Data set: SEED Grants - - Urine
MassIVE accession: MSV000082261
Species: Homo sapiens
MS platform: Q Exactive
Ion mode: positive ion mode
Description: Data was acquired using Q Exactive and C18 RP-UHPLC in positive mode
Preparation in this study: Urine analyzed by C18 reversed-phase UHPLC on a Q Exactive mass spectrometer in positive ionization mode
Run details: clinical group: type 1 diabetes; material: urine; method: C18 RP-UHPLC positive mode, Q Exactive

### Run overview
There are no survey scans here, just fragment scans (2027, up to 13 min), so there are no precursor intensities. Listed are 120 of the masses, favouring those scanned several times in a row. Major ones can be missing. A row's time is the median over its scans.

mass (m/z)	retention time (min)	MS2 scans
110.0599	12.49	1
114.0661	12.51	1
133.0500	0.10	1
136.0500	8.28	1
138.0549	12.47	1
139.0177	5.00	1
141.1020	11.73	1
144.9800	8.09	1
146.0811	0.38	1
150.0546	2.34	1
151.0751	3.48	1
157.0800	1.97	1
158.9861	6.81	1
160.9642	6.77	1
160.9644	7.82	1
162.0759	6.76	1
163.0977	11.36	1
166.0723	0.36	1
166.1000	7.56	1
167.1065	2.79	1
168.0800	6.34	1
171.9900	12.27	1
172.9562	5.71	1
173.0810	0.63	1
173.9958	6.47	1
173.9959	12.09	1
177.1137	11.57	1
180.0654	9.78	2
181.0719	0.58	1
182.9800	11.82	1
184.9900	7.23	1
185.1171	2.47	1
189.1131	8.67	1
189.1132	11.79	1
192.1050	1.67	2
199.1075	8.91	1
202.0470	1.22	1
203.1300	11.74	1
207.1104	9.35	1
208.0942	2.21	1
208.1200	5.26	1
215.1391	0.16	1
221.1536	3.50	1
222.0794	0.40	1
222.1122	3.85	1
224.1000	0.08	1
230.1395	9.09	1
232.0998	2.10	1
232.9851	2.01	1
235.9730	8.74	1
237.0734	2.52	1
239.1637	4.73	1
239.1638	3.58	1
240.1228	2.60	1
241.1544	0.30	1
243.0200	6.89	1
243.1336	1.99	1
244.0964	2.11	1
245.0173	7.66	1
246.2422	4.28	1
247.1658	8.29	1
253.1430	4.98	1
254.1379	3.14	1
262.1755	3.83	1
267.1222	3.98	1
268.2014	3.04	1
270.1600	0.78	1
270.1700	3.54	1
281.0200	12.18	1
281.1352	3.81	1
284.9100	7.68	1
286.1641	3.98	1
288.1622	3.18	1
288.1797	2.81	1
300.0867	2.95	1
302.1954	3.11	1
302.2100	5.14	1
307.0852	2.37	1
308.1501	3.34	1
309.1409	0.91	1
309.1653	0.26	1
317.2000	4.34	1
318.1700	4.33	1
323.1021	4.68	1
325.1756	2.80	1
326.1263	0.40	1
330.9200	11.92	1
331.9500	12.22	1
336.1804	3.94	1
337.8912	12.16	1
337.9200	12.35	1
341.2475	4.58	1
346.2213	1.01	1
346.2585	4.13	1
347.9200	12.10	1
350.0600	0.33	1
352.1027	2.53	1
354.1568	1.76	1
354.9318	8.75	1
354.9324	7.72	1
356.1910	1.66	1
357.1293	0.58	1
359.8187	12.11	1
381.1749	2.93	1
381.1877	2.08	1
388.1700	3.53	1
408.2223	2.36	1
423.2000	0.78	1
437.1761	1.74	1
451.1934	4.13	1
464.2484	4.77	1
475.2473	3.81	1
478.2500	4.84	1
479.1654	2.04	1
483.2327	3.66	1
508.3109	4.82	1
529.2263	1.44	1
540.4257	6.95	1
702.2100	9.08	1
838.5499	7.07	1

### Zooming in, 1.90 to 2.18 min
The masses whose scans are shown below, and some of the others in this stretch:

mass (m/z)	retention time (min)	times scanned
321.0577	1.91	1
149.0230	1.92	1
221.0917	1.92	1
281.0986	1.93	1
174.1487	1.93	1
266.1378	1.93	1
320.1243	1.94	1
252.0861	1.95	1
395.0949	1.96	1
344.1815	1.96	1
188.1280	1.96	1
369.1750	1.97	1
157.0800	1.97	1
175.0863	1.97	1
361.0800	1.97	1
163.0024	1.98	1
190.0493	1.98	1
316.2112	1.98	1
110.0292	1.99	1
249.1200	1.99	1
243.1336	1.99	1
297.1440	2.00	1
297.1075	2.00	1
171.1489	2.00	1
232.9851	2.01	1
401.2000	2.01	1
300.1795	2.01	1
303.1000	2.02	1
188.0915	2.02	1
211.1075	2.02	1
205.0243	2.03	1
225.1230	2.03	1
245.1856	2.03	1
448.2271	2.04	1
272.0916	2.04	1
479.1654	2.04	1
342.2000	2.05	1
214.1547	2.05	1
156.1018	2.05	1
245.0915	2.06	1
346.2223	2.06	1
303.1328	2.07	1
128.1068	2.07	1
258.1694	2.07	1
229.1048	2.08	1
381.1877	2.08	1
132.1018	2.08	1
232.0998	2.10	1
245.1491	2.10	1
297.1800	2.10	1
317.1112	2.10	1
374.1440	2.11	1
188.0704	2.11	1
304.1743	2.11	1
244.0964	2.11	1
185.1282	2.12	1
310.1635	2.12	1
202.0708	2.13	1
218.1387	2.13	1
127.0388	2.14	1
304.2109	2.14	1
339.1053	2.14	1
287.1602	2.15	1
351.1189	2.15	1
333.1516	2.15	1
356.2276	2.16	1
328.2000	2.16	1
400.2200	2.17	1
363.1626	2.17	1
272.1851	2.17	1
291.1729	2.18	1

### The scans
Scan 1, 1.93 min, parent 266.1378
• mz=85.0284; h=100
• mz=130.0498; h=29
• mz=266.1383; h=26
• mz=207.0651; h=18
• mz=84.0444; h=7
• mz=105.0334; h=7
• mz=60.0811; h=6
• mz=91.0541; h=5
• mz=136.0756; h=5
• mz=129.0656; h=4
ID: Formula C14H20NO4, ion [M]+. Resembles Benzoyl-carnitine (C[N+](C)(C)CC(CC(=O)O)OC(=O)c1ccccc1) but not peak for peak; possibly an isomer. (Benzene and substituted derivatives).
Peak formulas, by exact mass: 266.1383 precursor; 207.0651 C11H11O4+ (loss of C3H9N); 105.0334 C7H5O+ (loss of C7H15NO3); 85.0284 C4H5O2+ (loss of C10H15NO2); 60.0811 C3H10N+

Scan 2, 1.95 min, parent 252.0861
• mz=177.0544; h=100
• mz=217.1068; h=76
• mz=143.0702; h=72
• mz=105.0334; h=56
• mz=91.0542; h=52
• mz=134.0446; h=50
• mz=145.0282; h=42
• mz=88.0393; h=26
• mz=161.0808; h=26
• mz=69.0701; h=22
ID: C12H14NO5+; most likely C12H13NO5 as [M+H]+. No structure assigned. Confidence 0.98.
Peak formulas, by exact mass: 177.0544 C10H9O3+ (loss of C2H5NO2); 145.0282 C9H5O2+ (loss of C3H9NO3); 143.0702 C7H11O3+ (loss of C5H3NO2); 134.0446 C4H8NO4+ (loss of C8H6O); 105.0334 C7H5O+ (loss of C5H9NO4); 91.0542 C7H7+ (loss of C5H7NO5); 88.0393 C3H6NO2+ (loss of C9H8O3); 69.0701 C5H9+ (loss of C7H5NO5)
Candidates for C12H13NO5 [M+H]+, with the chance of each: Phenylacetylaspartic acid, O=C(O)CC(NC(=O)Cc1ccccc1)C(=O)O 20%; Prolipyrone C, CC(=CC(=O)NCC(=O)O)c1ccc(C)c(=O)o1 4%; N-feruloylglycine, COc1cc(C=CC(=O)NCC(=O)O)ccc1O 3%; something else 73%

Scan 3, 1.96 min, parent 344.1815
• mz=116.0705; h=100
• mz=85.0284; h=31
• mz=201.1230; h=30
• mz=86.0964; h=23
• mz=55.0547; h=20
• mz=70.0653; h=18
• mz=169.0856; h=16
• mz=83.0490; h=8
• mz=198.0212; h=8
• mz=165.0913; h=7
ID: C15H26N3O6+; most likely C15H25N3O6 as [M+H]+. No structure assigned. Confidence 0.99. Class: Carboxylic acids and derivatives.
Peak formulas, by exact mass: 201.1230 C9H17N2O3+ (loss of C6H9NO3); 169.0856 C9H13O3+ (loss of C6H13N3O3); 165.0913 C10H13O2+ (loss of C5H13N3O4); 116.0705 C5H10NO2+; 86.0964 C5H12N+; 85.0284 C4H5O2+; 83.0490 C5H7O+; 70.0653 C4H8N+; 55.0547 C4H7+

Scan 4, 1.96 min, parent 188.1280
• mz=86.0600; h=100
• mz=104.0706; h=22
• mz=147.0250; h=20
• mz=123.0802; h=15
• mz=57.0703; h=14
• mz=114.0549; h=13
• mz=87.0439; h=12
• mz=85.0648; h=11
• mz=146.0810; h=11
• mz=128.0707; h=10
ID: C9H18NO3+; most likely C9H17NO3 as [M+H]+. No structure assigned. Confidence 0.93.
Peak formulas, by exact mass: 146.0810 C6H12NO3+ (loss of C3H6); 128.0707 C6H10NO2+ (loss of C3H8O); 123.0802 C8H11O+; 114.0549 C5H8NO2+ (loss of C4H10O); 104.0706 C4H10NO2+ (loss of C5H8O); 87.0439 C4H7O2+ (loss of C5H11NO); 86.0600 C4H8NO+ (loss of C5H10O2); 85.0648 C5H9O+ (loss of C4H9NO2); 57.0703 C4H9+ (loss of C5H9NO3)

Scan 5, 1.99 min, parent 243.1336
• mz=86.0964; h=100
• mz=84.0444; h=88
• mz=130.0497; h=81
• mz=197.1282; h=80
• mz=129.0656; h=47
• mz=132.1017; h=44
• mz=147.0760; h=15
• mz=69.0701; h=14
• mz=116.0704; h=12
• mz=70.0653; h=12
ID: Composition C11H19N2O4+; not identified further. Confidence 1.00.
Peak formulas, by exact mass: 197.1282 C10H17N2O2+ (loss of CH2O2); 147.0760 C5H11N2O3+ (loss of C6H8O); 132.1017 C6H14NO2+ (loss of C5H5NO2); 130.0497 C5H8NO3+ (loss of C6H11NO); 129.0656 C5H9N2O2+ (loss of C6H10O2); 116.0704 C5H10NO2+ (loss of C6H9NO2); 86.0964 C5H12N+ (loss of C6H7NO4); 84.0444 C4H6NO+ (loss of C7H13NO3); 70.0653 C4H8N+ (loss of C7H11NO4); 69.0701 C5H9+ (loss of C6H10N2O4)

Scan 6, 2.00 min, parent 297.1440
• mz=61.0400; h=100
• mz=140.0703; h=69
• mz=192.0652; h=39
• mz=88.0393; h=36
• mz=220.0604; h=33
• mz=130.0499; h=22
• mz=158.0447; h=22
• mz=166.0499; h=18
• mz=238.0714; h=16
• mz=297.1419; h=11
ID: Tentative composition C14H21N2O5+. This ion alone may not settle the call. Confidence 0.54.
Peak formulas, by exact mass: 297.1419 precursor; 238.0714 C11H12NO5+ (loss of C3H9N); 220.0604 C11H10NO4+; 192.0652 C10H10NO3+ (loss of C4H11NO2); 166.0499 C8H8NO3+ (loss of C6H13NO2); 158.0447 C6H8NO4+ (loss of C8H13NO); 140.0703 C7H10NO2+ (loss of C7H11NO3); 130.0499 C5H8NO3+ (loss of C9H13NO2); 88.0393 C3H6NO2+

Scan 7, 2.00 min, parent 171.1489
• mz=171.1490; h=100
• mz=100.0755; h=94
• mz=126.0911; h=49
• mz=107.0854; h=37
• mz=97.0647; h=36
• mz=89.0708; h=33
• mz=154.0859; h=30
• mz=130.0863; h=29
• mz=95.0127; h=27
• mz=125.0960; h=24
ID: C9H19N2O+; most likely C9H18N2O as [M+H]+. No structure assigned. Confidence 0.76.
Peak formulas, by exact mass: 171.1490 precursor; 126.0911 C7H12NO+ (loss of C2H7N); 125.0960 C8H13O+ (loss of CH6N2); 107.0854 C8H11+; 100.0755 C5H10NO+ (loss of C4H9N); 97.0647 C6H9O+ (loss of C3H10N2); 89.0708 C3H9N2O+ (loss of C6H10)

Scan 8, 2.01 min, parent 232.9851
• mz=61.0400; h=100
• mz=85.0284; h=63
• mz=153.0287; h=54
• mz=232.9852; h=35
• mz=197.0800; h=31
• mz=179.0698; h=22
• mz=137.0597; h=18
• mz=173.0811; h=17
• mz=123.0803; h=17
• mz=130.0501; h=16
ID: Precursor loses SO3 to 153.0287. Fragments with one fitting formula: 153.0287 C6H5N2O3+, 85.0284 C4H5O2+. Formula: undetermined. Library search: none.

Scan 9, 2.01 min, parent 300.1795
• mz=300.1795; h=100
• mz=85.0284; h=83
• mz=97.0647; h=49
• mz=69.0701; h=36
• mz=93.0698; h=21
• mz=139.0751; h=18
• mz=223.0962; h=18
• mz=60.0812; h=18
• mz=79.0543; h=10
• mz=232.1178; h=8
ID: CAR 8:2;O, C15H25NO5, [M+H]+; acylcarnitine by its class-specific fragments.
Peak formulas, by exact mass: 300.1795 precursor; 232.1178 C10H18NO5+ (loss of C5H8); 223.0962 C12H15O4+; 139.0751 C8H11O2+ (loss of C7H15NO3); 97.0647 C6H9O+; 93.0698 C7H9+; 85.0284 C4H5O2+; 79.0543 C6H7+; 69.0701 C5H9+; 60.0812 C3H10N+

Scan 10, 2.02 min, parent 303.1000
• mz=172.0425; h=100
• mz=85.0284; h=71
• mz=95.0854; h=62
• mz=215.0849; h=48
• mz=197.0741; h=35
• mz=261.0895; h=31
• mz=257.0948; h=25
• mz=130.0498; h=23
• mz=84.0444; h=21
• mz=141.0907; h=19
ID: C12H19N2O5S+; most likely C12H18N2O5S as [M+H]+. No structure assigned. Confidence 0.88.
Peak formulas, by exact mass: 261.0895 C10H17N2O4S+ (loss of C2H2O); 257.0948 C11H17N2O3S+ (loss of CH2O2); 215.0849 C9H15N2O2S+ (loss of C3H4O3); 197.0741 C9H13N2OS+ (loss of C3H6O4); 172.0425 C7H10NO2S+ (loss of C5H9NO3); 141.0907 C8H13O2+ (loss of C4H6N2O3S); 130.0498 C5H8NO3+ (loss of C7H11NO2S); 95.0854 C7H11+; 85.0284 C4H5O2+; 84.0444 C4H6NO+

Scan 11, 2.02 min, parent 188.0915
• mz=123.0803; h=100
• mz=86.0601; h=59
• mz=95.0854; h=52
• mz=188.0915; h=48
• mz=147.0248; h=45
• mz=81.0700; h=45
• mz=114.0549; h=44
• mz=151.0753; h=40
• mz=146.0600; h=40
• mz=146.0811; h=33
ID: C8H14NO4+; most likely C8H13NO4 as [M+H]+. No structure assigned. Confidence 0.82.
Peak formulas, by exact mass: 188.0915 precursor; 146.0811 C6H12NO3+ (loss of C2H2O); 114.0549 C5H8NO2+ (loss of C3H6O2); 95.0854 C7H11+ (loss of CH3NO4); 86.0601 C4H8NO+ (loss of C4H6O3); 81.0700 C6H9+ (loss of C2H5NO4)

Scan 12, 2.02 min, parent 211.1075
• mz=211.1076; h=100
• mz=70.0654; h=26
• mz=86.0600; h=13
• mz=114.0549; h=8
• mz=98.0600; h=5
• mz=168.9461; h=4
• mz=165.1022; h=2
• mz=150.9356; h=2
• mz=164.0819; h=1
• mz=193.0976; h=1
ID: Composition C10H15N2O3+; not identified further. Confidence 1.00. Class: Carboxylic acids and derivatives.
Peak formulas, by exact mass: 211.1076 precursor; 193.0976 C10H13N2O2+ (loss of H2O); 165.1022 C9H13N2O+ (loss of CH2O2); 114.0549 C5H8NO2+ (loss of C5H7NO); 98.0600 C5H8NO+ (loss of C5H7NO2); 86.0600 C4H8NO+ (loss of C6H7NO2); 70.0654 C4H8N+ (loss of C6H7NO3)

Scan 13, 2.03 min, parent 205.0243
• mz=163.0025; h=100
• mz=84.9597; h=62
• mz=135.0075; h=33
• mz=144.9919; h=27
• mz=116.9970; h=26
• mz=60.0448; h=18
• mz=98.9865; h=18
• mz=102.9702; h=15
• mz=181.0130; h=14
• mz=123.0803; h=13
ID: Reads as calcium adduct ion (CaC3H9N4O4+). Confidence 0.82.

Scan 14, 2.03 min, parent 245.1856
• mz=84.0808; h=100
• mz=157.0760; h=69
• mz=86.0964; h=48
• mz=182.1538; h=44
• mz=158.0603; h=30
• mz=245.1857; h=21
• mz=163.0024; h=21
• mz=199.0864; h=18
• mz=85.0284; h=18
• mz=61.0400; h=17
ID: C12H25N2O3+; most likely C12H24N2O3 as [M+H]+. No structure assigned. Confidence 0.96. Class: Carboxylic acids and derivatives.
Peak formulas, by exact mass: 245.1857 precursor; 182.1538 C11H20NO+ (loss of CH5NO2); 86.0964 C5H12N+ (loss of C7H13NO3); 85.0284 C4H5O2+ (loss of C8H20N2O); 84.0808 C5H10N+ (loss of C7H15NO3)

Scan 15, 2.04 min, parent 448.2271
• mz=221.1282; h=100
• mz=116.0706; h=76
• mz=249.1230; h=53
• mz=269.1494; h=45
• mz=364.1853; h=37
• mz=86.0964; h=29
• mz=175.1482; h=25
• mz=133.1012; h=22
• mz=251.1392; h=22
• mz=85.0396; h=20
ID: C19H34N3O9+; most likely C19H33N3O9 as [M+H]+. No structure assigned. Confidence 0.77.
Peak formulas, by exact mass: 364.1853 C18H26N3O5+; 269.1494 C13H21N2O4+ (loss of C6H13NO5); 251.1392 C13H19N2O3+ (loss of C6H15NO6); 221.1282 C12H17N2O2+; 175.1482 C13H19+; 133.1012 C10H13+; 116.0706 C5H10NO2+; 86.0964 C5H12N+; 85.0396 C3H5N2O+
Candidates for C19H33N3O9 [M+H]+, with the chance of each: CC(C)CC(NC(=O)CNCC(=O)C(O)C(O)C(O)CO)C(=O)N1CCCC1C(=O)O (in silico) 12%; CCC(C)C(NC(=O)CNCC(=O)C(O)C(O)C(O)CO)C(=O)N1CCCC1C(=O)O (in silico) 5%; something else 83%

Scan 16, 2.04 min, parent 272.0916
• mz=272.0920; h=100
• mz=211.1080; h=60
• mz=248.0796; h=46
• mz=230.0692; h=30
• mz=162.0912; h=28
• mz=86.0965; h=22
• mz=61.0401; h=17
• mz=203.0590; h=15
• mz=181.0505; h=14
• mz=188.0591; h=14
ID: Tentative composition C10H19NNaO4S+. This ion alone may not settle the call. Much of the strong signal is not assigned to this ion.

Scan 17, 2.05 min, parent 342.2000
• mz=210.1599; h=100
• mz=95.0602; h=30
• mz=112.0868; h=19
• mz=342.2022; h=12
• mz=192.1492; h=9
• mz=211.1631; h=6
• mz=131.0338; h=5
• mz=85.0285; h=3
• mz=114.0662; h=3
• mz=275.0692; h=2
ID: Fragments with one fitting formula: 112.0868 C5H10N3+, 95.0602 C5H7N2+. Formula: undetermined. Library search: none.

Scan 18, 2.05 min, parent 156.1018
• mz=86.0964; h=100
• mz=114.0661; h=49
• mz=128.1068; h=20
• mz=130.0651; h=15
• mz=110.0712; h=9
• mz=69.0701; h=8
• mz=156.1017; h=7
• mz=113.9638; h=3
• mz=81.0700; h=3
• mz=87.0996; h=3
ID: Composition C8H14NO2+; not identified further. Confidence 1.00.
Peak formulas, by exact mass: 156.1017 precursor; 128.1068 C7H14NO+ (loss of CO); 86.0964 C5H12N+ (loss of C3H2O2); 69.0701 C5H9+ (loss of C3H5NO2)
Candidates, with the chance of each: N-Acetyl-allo-isoleucine, CCC(C)C(NC(C)=O)C(=O)O as [M+H-H2O]+ 12%; 4-butyl-2-methyl-4H-1,3-oxazol-5-one, CCCCC1N=C(C)OC1=O as [M+H]+ 7%; N-acetyl-l-leucine, CC(=O)NC(CC(C)C)C(=O)O as [M+H-H2O]+ 6%; 4-[(2S)-butan-2-yl]-2-methyl-4H-1,3-oxazol-5-one, CCC(C)C1N=C(C)OC1=O as [M+H]+ 5%; 2-methyl-4-(2-methylpropyl)-4H-1,3-oxazol-5-one, CC1=NC(CC(C)C)C(=O)O1 as [M+H]+ 4%; something else 66%

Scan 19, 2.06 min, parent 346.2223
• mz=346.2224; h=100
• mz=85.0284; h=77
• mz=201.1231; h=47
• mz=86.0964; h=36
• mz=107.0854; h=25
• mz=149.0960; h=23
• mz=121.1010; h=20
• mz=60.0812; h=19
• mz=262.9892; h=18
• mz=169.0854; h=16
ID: [M+H]+ of CAR 10:1;O2, C17H31NO6 (rule-based lipid annotation). Only the carbons, unsaturation and extra oxygens of the chain are known.
Peak formulas, by exact mass: 346.2224 precursor; 169.0854 C9H13O3+ (loss of C8H19NO3); 149.0960 C10H13O+; 121.1010 C9H13+; 107.0854 C8H11+; 86.0964 C5H12N+; 85.0284 C4H5O2+; 60.0812 C3H10N+

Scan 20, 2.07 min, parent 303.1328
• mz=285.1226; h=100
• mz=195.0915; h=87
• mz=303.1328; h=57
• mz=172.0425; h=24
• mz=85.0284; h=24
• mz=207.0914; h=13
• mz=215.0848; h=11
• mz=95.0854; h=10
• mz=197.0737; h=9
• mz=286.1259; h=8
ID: Precursor loses H2O to 285.1226. Formula candidates: C16H19N2O4+, score 0.72. Top candidate: [M+H]+ of C16H18N2O4. Assuming C16H19N2O4+: fragments: 285.1226 C16H17N2O3+, 207.0914 C14H11N2+, 195.0915 C13H11N2+, 95.0854 C7H11+, 85.0284 C4H5O2+. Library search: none.

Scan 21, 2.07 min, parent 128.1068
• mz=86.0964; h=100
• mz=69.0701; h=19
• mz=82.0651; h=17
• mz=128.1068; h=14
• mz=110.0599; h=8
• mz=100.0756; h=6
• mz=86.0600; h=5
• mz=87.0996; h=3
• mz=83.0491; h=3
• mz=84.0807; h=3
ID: Composition C7H14NO+; not identified further. Confidence 1.00.
Peak formulas, by exact mass: 128.1068 precursor; 100.0756 C5H10NO+ (loss of C2H4); 86.0964 C5H12N+ (loss of C2H2O); 86.0600 C4H8NO+ (loss of C3H6); 82.0651 C5H8N+ (loss of C2H6O); 69.0701 C5H9+ (loss of C2H5NO)
Candidates, with the chance of each: 3-Amino-5-methylhexanoic acid, CC(C)CC(N)CC(=O)O as [M+H-H2O]+ 24%; 4-butylazetidin-2-one, CCCCC1CC(=O)N1 as [M+H]+ 5%; 3-Amino-4-methylhexanoic acid, CCC(C)C(N)CC(=O)O as [M+H-H2O]+ 4%; 4-(2-methylpropyl)azetidin-2-one, CC(C)CC1CC(=O)N1 as [M+H]+ 3%; something else 64%

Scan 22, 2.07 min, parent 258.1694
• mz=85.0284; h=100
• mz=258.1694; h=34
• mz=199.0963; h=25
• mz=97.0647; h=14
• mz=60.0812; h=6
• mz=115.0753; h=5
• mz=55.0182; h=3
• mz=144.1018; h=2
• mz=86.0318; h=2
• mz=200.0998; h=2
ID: acylcarnitine; CAR 6:1; C13H23NO4; [M+H]+. Double-bond position and branching are not determined.
Peak formulas, by exact mass: 258.1694 precursor; 199.0963 C10H15O4+ (loss of C3H9N); 115.0753 C6H11O2+ (loss of C7H13NO2); 97.0647 C6H9O+ (loss of C7H15NO3); 85.0284 C4H5O2+ (loss of C9H19NO2); 60.0812 C3H10N+ (loss of C10H14O4)

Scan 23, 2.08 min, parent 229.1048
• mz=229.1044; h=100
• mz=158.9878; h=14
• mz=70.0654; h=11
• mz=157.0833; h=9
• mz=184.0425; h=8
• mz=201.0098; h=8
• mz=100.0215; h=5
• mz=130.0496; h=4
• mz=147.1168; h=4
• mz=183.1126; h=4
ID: Fragments with one fitting formula: 70.0654 C4H8N+. Possible markers: 70.0654 (proline immonium). Formula: undetermined. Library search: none.

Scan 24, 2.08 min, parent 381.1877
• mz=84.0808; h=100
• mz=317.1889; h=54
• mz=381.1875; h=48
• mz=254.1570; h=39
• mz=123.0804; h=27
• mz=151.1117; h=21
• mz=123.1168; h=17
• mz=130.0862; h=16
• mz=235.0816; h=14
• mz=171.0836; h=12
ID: Fragments with one fitting formula: 151.1117 C10H15O+, 130.0862 C6H12NO2+, 123.1168 C9H15+, 123.0804 C8H11O+, 84.0808 C5H10N+. Possible markers: 84.0808 (lysine or pipecolate immonium). Formula candidates: C16H33N2O4S2+, score 0.23. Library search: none.

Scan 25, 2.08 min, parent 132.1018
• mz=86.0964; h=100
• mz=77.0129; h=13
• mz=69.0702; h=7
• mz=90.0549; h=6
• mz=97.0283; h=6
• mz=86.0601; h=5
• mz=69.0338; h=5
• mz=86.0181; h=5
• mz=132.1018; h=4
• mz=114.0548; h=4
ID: C6H14NO2+; most likely C6H13NO2 as [M+H]+. No structure assigned. This scan alone may not settle the call. Confidence 0.84.
Peak formulas, by exact mass: 132.1018 precursor; 90.0549 C3H8NO2+ (loss of C3H6); 86.0964 C5H12N+ (loss of CH2O2); 86.0601 C4H8NO+ (loss of C2H6O); 69.0702 C5H9+ (loss of CH5NO2); 69.0338 C4H5O+

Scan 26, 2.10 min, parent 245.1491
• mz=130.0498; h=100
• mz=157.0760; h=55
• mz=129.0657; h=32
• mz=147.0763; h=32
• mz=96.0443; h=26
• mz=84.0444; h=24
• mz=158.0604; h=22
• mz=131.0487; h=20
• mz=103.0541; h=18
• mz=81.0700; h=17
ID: [M+H]+ of C11H20N2O4; best candidate, uncertain: isocaproylglutamine, CC(C)CCC(=O)NC(CCC(N)=O)C(=O)O. Confidence 0.61. Class: Carboxylic acids and derivatives.
Peak formulas, by exact mass: 157.0760 C10H9N2+; 147.0763 C5H11N2O3+ (loss of C6H10O); 131.0487 C9H7O+; 130.0498 C5H8NO3+ (loss of C6H13NO); 129.0657 C5H9N2O2+ (loss of C6H12O2); 103.0541 C8H7+; 96.0443 C5H6NO+ (loss of C6H15NO3); 84.0444 C4H6NO+ (loss of C7H15NO3); 81.0700 C6H9+ (loss of C5H12N2O4)
Candidates for C11H20N2O4 [M+H]+, with the chance of each: isocaproylglutamine, CC(C)CCC(=O)NC(CCC(N)=O)C(=O)O 61%; hexanoylglutamine, CCCCCC(=O)NC(CCC(N)=O)C(=O)O 17%; something else 22%

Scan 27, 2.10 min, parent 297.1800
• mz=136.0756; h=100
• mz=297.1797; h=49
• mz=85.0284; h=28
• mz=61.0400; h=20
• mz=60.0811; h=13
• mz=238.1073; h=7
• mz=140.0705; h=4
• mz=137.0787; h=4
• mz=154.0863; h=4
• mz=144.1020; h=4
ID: Fragments with one fitting formula: 136.0756 C8H10NO+, 85.0284 C4H5O2+, 60.0811 C3H10N+. Possible markers: 136.0756 (tyrosine immonium), 85.0284 (the acylcarnitine marker). Formula candidates: C15H25N2O4+, score 0.34. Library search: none.

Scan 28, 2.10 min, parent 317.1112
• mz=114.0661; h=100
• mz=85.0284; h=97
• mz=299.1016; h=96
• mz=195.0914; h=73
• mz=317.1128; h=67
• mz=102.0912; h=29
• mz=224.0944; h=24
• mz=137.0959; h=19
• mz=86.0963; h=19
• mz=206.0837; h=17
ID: Tentative composition C16H17N2O5+. The call may need more than this one scan. Confidence 0.54.
Peak formulas, by exact mass: 317.1128 precursor; 299.1016 C16H15N2O4+ (loss of H2O); 224.0944 C14H12N2O+•; 206.0837 C14H10N2+•; 195.0914 C13H11N2+ (loss of C3H6O5); 137.0959 C9H13O+ (loss of C7H4N2O4); 85.0284 C4H5O2+

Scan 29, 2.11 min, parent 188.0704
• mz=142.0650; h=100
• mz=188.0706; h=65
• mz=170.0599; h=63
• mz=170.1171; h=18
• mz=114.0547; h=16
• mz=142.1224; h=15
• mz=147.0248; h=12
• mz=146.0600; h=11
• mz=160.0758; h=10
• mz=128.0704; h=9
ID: Composition C11H10NO2+; not identified further. Confidence 1.00.
Peak formulas, by exact mass: 188.0706 precursor; 170.0599 C11H8NO+ (loss of H2O); 160.0758 C10H10NO+ (loss of CO); 146.0600 C9H8NO+ (loss of C2H2O); 142.0650 C10H8N+ (loss of CH2O2)

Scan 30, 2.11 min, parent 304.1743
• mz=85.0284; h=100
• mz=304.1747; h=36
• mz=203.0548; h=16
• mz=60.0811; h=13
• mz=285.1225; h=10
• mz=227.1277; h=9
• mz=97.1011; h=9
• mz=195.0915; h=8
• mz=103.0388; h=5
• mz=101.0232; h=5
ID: Lipid: CAR 7:1;O2 (C14H25NO6, [M+H]+). The places of the oxygens and of any double bond are not determined.
Peak formulas, by exact mass: 304.1747 precursor; 227.1277 C12H19O4+ (loss of C2H7NO2); 203.0548 C8H11O6+ (loss of C6H15N); 103.0388 C4H7O3+; 101.0232 C4H5O3+; 97.1011 C7H13+; 85.0284 C4H5O2+; 60.0811 C3H10N+

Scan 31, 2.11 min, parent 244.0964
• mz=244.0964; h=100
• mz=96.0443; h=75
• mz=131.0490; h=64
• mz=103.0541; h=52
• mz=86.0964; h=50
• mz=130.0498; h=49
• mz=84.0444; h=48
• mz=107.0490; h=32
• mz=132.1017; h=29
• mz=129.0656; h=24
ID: C14H14NO3+; most likely C14H14NO3 as [M]+. No structure assigned. Confidence 0.78.
Peak formulas, by exact mass: 244.0964 precursor; 131.0490 C9H7O+ (loss of C5H7NO2); 130.0498 C5H8NO3+ (loss of C9H6); 107.0490 C7H7O+ (loss of C7H7NO2); 103.0541 C8H7+ (loss of C6H7NO3); 96.0443 C5H6NO+ (loss of C9H8O2); 84.0444 C4H6NO+ (loss of C10H8O2)
Candidates for C14H14NO3 [M]+, with the chance of each: 2-(3-hydroxypyridin-1-ium-1-yl)-3-phenylpropanoate, O=C(O)C(Cc1ccccc1)[n+]1cccc(O)c1 46%; something else 54%

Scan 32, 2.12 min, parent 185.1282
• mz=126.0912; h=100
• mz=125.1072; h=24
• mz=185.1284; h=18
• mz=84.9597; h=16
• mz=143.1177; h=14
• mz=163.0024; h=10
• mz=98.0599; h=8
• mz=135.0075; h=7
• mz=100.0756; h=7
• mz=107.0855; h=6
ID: C9H17N2O2+; most likely C9H16N2O2 as [M+H]+. No structure assigned. Confidence 0.75.
Peak formulas, by exact mass: 185.1284 precursor; 143.1177 C7H15N2O+ (loss of C2H2O); 126.0912 C7H12NO+ (loss of C2H5NO); 125.1072 C7H13N2+ (loss of C2H4O2); 107.0855 C8H11+ (loss of CH6N2O2); 100.0756 C5H10NO+ (loss of C4H7NO); 98.0599 C5H8NO+ (loss of C4H9NO)
Candidates for C9H16N2O2 [M+H]+, with the chance of each: N-[3-(2-oxopyrrolidin-1-yl)propyl]acetamide, CC(=O)NCCCN1CCCC1=O 46%; something else 54%

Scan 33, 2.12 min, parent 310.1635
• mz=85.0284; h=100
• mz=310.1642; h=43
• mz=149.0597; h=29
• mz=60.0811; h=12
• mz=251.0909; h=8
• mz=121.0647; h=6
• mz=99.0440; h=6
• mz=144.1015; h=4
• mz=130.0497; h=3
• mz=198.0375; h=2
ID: Composition C16H24NO5+; not identified further. Confidence 0.94. Class: Fatty Acyls.
Peak formulas, by exact mass: 310.1642 precursor; 251.0909 C13H15O5+ (loss of C3H9N); 149.0597 C9H9O2+ (loss of C7H15NO3); 121.0647 C8H9O+ (loss of C8H15NO4); 99.0440 C5H7O2+; 85.0284 C4H5O2+; 60.0811 C3H10N+

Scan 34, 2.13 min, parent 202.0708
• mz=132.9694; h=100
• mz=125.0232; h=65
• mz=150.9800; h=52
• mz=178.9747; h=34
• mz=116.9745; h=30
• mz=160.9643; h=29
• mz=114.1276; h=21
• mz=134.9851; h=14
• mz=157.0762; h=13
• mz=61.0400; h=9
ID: Tentative composition C8H12NO5+. The call may need more than this one scan. Much of the strong signal is not assigned to this ion.

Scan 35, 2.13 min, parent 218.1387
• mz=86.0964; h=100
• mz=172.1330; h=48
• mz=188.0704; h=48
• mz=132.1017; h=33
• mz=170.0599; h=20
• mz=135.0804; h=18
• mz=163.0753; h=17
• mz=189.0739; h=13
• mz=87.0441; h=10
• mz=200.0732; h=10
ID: Composition C10H20NO4+; not identified further. Confidence 1.00. Class: Carboxylic acids and derivatives.
Peak formulas, by exact mass: 172.1330 C9H18NO2+ (loss of CH2O2); 135.0804 C9H11O+; 132.1017 C6H14NO2+ (loss of C4H6O2); 87.0441 C4H7O2+ (loss of C6H13NO2); 86.0964 C5H12N+ (loss of C5H8O4)

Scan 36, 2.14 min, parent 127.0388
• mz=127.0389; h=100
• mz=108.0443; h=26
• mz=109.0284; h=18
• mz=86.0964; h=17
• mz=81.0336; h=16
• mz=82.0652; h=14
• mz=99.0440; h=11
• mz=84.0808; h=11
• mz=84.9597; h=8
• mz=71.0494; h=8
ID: Precursor loses H2O to 109.0284, CO to 99.0440, CH2O2 to 81.0336. Fragments with one fitting formula: 109.0284 C6H5O2+, 99.0440 C5H7O2+, 81.0336 C5H5O+, 71.0494 C4H7O+. Formula: undetermined. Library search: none.

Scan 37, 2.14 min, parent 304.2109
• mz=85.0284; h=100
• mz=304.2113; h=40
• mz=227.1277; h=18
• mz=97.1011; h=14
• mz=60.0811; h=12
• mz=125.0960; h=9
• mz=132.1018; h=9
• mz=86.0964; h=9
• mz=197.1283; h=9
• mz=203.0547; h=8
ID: Level 3: CAR 8:0;O | C15H29NO5 | [M+H]+.
Peak formulas, by exact mass: 304.2113 precursor; 227.1277 C12H19O4+; 132.1018 C6H14NO2+ (loss of C9H16O3); 125.0960 C8H13O+ (loss of C7H17NO4); 97.1011 C7H13+; 86.0964 C5H12N+; 85.0284 C4H5O2+; 60.0811 C3H10N+

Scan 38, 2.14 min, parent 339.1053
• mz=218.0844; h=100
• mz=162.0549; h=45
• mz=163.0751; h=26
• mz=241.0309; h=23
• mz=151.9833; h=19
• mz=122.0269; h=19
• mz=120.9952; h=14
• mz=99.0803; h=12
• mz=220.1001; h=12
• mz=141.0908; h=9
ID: [M+H]+ of C12H22N2O5S2; best candidate, uncertain: CCCCCC(=O)NC(CSSCC(N)C(=O)O)C(=O)O. Confidence 0.59. Class: Carboxylic acids and derivatives.
Peak formulas, by exact mass: 241.0309 C6H13N2O4S2+ (loss of C6H10O); 220.1001 C9H18NO3S+ (loss of C3H5NO2S); 218.0844 C9H16NO3S+ (loss of C3H7NO2S); 163.0751 C10H11O2+; 162.0549 C9H8NO2+; 151.9833 C3H6NO2S2+ (loss of C9H17NO3); 141.0908 C8H13O2+ (loss of C4H10N2O3S2); 122.0269 C3H8NO2S+; 120.9952 C3H5O3S+; 99.0803 C6H11O+
Candidates for C12H22N2O5S2 [M+H]+, with the chance of each: CCCCCC(=O)NC(CSSCC(N)C(=O)O)C(=O)O 59%; something else 41%

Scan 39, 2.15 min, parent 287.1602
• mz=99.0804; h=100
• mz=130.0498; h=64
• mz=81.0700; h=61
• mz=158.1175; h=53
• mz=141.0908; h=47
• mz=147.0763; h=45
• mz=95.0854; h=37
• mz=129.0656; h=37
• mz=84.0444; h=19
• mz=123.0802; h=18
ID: C13H23N2O5+; most likely C13H22N2O5 as [M+H]+. No structure assigned. Confidence 0.96. Class: Carboxylic acids and derivatives.
Peak formulas, by exact mass: 158.1175 C8H16NO2+ (loss of C5H7NO3); 147.0763 C5H11N2O3+ (loss of C8H12O2); 141.0908 C8H13O2+ (loss of C5H10N2O3); 130.0498 C5H8NO3+ (loss of C8H15NO2); 129.0656 C5H9N2O2+ (loss of C8H14O3); 123.0802 C8H11O+ (loss of C5H12N2O4); 99.0804 C6H11O+ (loss of C7H12N2O4); 95.0854 C7H11+ (loss of C6H12N2O5); 84.0444 C4H6NO+; 81.0700 C6H9+

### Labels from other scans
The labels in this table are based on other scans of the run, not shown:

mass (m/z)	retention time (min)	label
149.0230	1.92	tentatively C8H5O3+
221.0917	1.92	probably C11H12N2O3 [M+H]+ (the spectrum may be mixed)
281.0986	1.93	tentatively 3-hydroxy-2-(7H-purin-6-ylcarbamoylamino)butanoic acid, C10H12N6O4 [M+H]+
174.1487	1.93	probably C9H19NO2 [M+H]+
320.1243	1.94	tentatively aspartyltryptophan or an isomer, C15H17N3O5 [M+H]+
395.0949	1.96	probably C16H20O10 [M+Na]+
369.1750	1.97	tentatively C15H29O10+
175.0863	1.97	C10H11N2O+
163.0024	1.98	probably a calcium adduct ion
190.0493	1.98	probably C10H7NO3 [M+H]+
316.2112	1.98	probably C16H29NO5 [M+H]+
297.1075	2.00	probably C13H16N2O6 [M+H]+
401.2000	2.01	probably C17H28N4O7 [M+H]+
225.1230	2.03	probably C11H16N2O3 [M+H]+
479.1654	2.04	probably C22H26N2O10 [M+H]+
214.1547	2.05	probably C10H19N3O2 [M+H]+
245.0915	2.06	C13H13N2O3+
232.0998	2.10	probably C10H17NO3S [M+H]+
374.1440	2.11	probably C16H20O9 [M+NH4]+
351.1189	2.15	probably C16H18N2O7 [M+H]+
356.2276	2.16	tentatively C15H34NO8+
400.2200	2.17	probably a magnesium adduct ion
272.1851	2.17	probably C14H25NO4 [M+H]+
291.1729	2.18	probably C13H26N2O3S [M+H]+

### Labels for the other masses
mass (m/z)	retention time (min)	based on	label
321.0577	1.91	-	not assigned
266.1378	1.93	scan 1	tentatively Benzoyl-carnitine or an isomer, C14H20NO4 [M]+
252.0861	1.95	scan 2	probably C12H13NO5 [M+H]+
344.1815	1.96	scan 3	probably C15H25N3O6 [M+H]+
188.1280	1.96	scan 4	probably C9H17NO3 [M+H]+
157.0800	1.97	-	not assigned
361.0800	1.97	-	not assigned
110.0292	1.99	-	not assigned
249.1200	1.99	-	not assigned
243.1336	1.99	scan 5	C11H19N2O4+
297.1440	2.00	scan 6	tentatively C14H21N2O5+
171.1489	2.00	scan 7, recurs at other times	probably C9H18N2O [M+H]+ (perhaps background, or a peak's tail)
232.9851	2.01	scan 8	not assigned
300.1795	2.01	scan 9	CAR 8:2;O, C15H25NO5 [M+H]+
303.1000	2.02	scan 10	probably C12H18N2O5S [M+H]+
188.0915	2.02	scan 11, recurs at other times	probably C8H13NO4 [M+H]+ (perhaps background, or a peak's tail)
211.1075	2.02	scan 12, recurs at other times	C10H15N2O3+ (perhaps background, or a peak's tail)
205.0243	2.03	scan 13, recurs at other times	probably a calcium adduct ion (perhaps background, or a peak's tail)
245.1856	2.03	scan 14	probably C12H24N2O3 [M+H]+
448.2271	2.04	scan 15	probably C19H33N3O9 [M+H]+
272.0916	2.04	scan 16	tentatively C10H19NNaO4S+ (the spectrum may be mixed)
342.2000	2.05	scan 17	not assigned
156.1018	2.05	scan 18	C8H14NO2+
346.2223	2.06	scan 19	CAR 10:1;O2, C17H31NO6 [M+H]+
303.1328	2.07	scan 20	not assigned
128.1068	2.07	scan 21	C7H14NO+
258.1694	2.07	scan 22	CAR 6:1, C13H23NO4 [M+H]+
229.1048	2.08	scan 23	not assigned
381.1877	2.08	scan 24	not assigned
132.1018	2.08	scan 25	probably C6H13NO2 [M+H]+
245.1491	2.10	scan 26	tentatively isocaproylglutamine, C11H20N2O4 [M+H]+
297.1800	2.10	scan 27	not assigned
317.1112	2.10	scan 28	tentatively C16H17N2O5+
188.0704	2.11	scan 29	C11H10NO2+
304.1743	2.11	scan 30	CAR 7:1;O2, C14H25NO6 [M+H]+
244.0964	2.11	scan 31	probably C14H14NO3 [M]+
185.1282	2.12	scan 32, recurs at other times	probably C9H16N2O2 [M+H]+ (perhaps background, or a peak's tail)
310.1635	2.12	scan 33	C16H24NO5+
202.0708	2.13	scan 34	tentatively C8H12NO5+ (the spectrum may be mixed)
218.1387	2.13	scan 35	C10H20NO4+
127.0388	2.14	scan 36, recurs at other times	not assigned (perhaps background, or a peak's tail)
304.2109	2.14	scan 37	CAR 8:0;O, C15H29NO5 [M+H]+
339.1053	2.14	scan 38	tentatively CCCCCC(=O)NC(CSSCC(N)C(=O)O)C(=O)O, C12H22N2O5S2 [M+H]+
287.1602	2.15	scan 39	probably C13H22N2O5 [M+H]+
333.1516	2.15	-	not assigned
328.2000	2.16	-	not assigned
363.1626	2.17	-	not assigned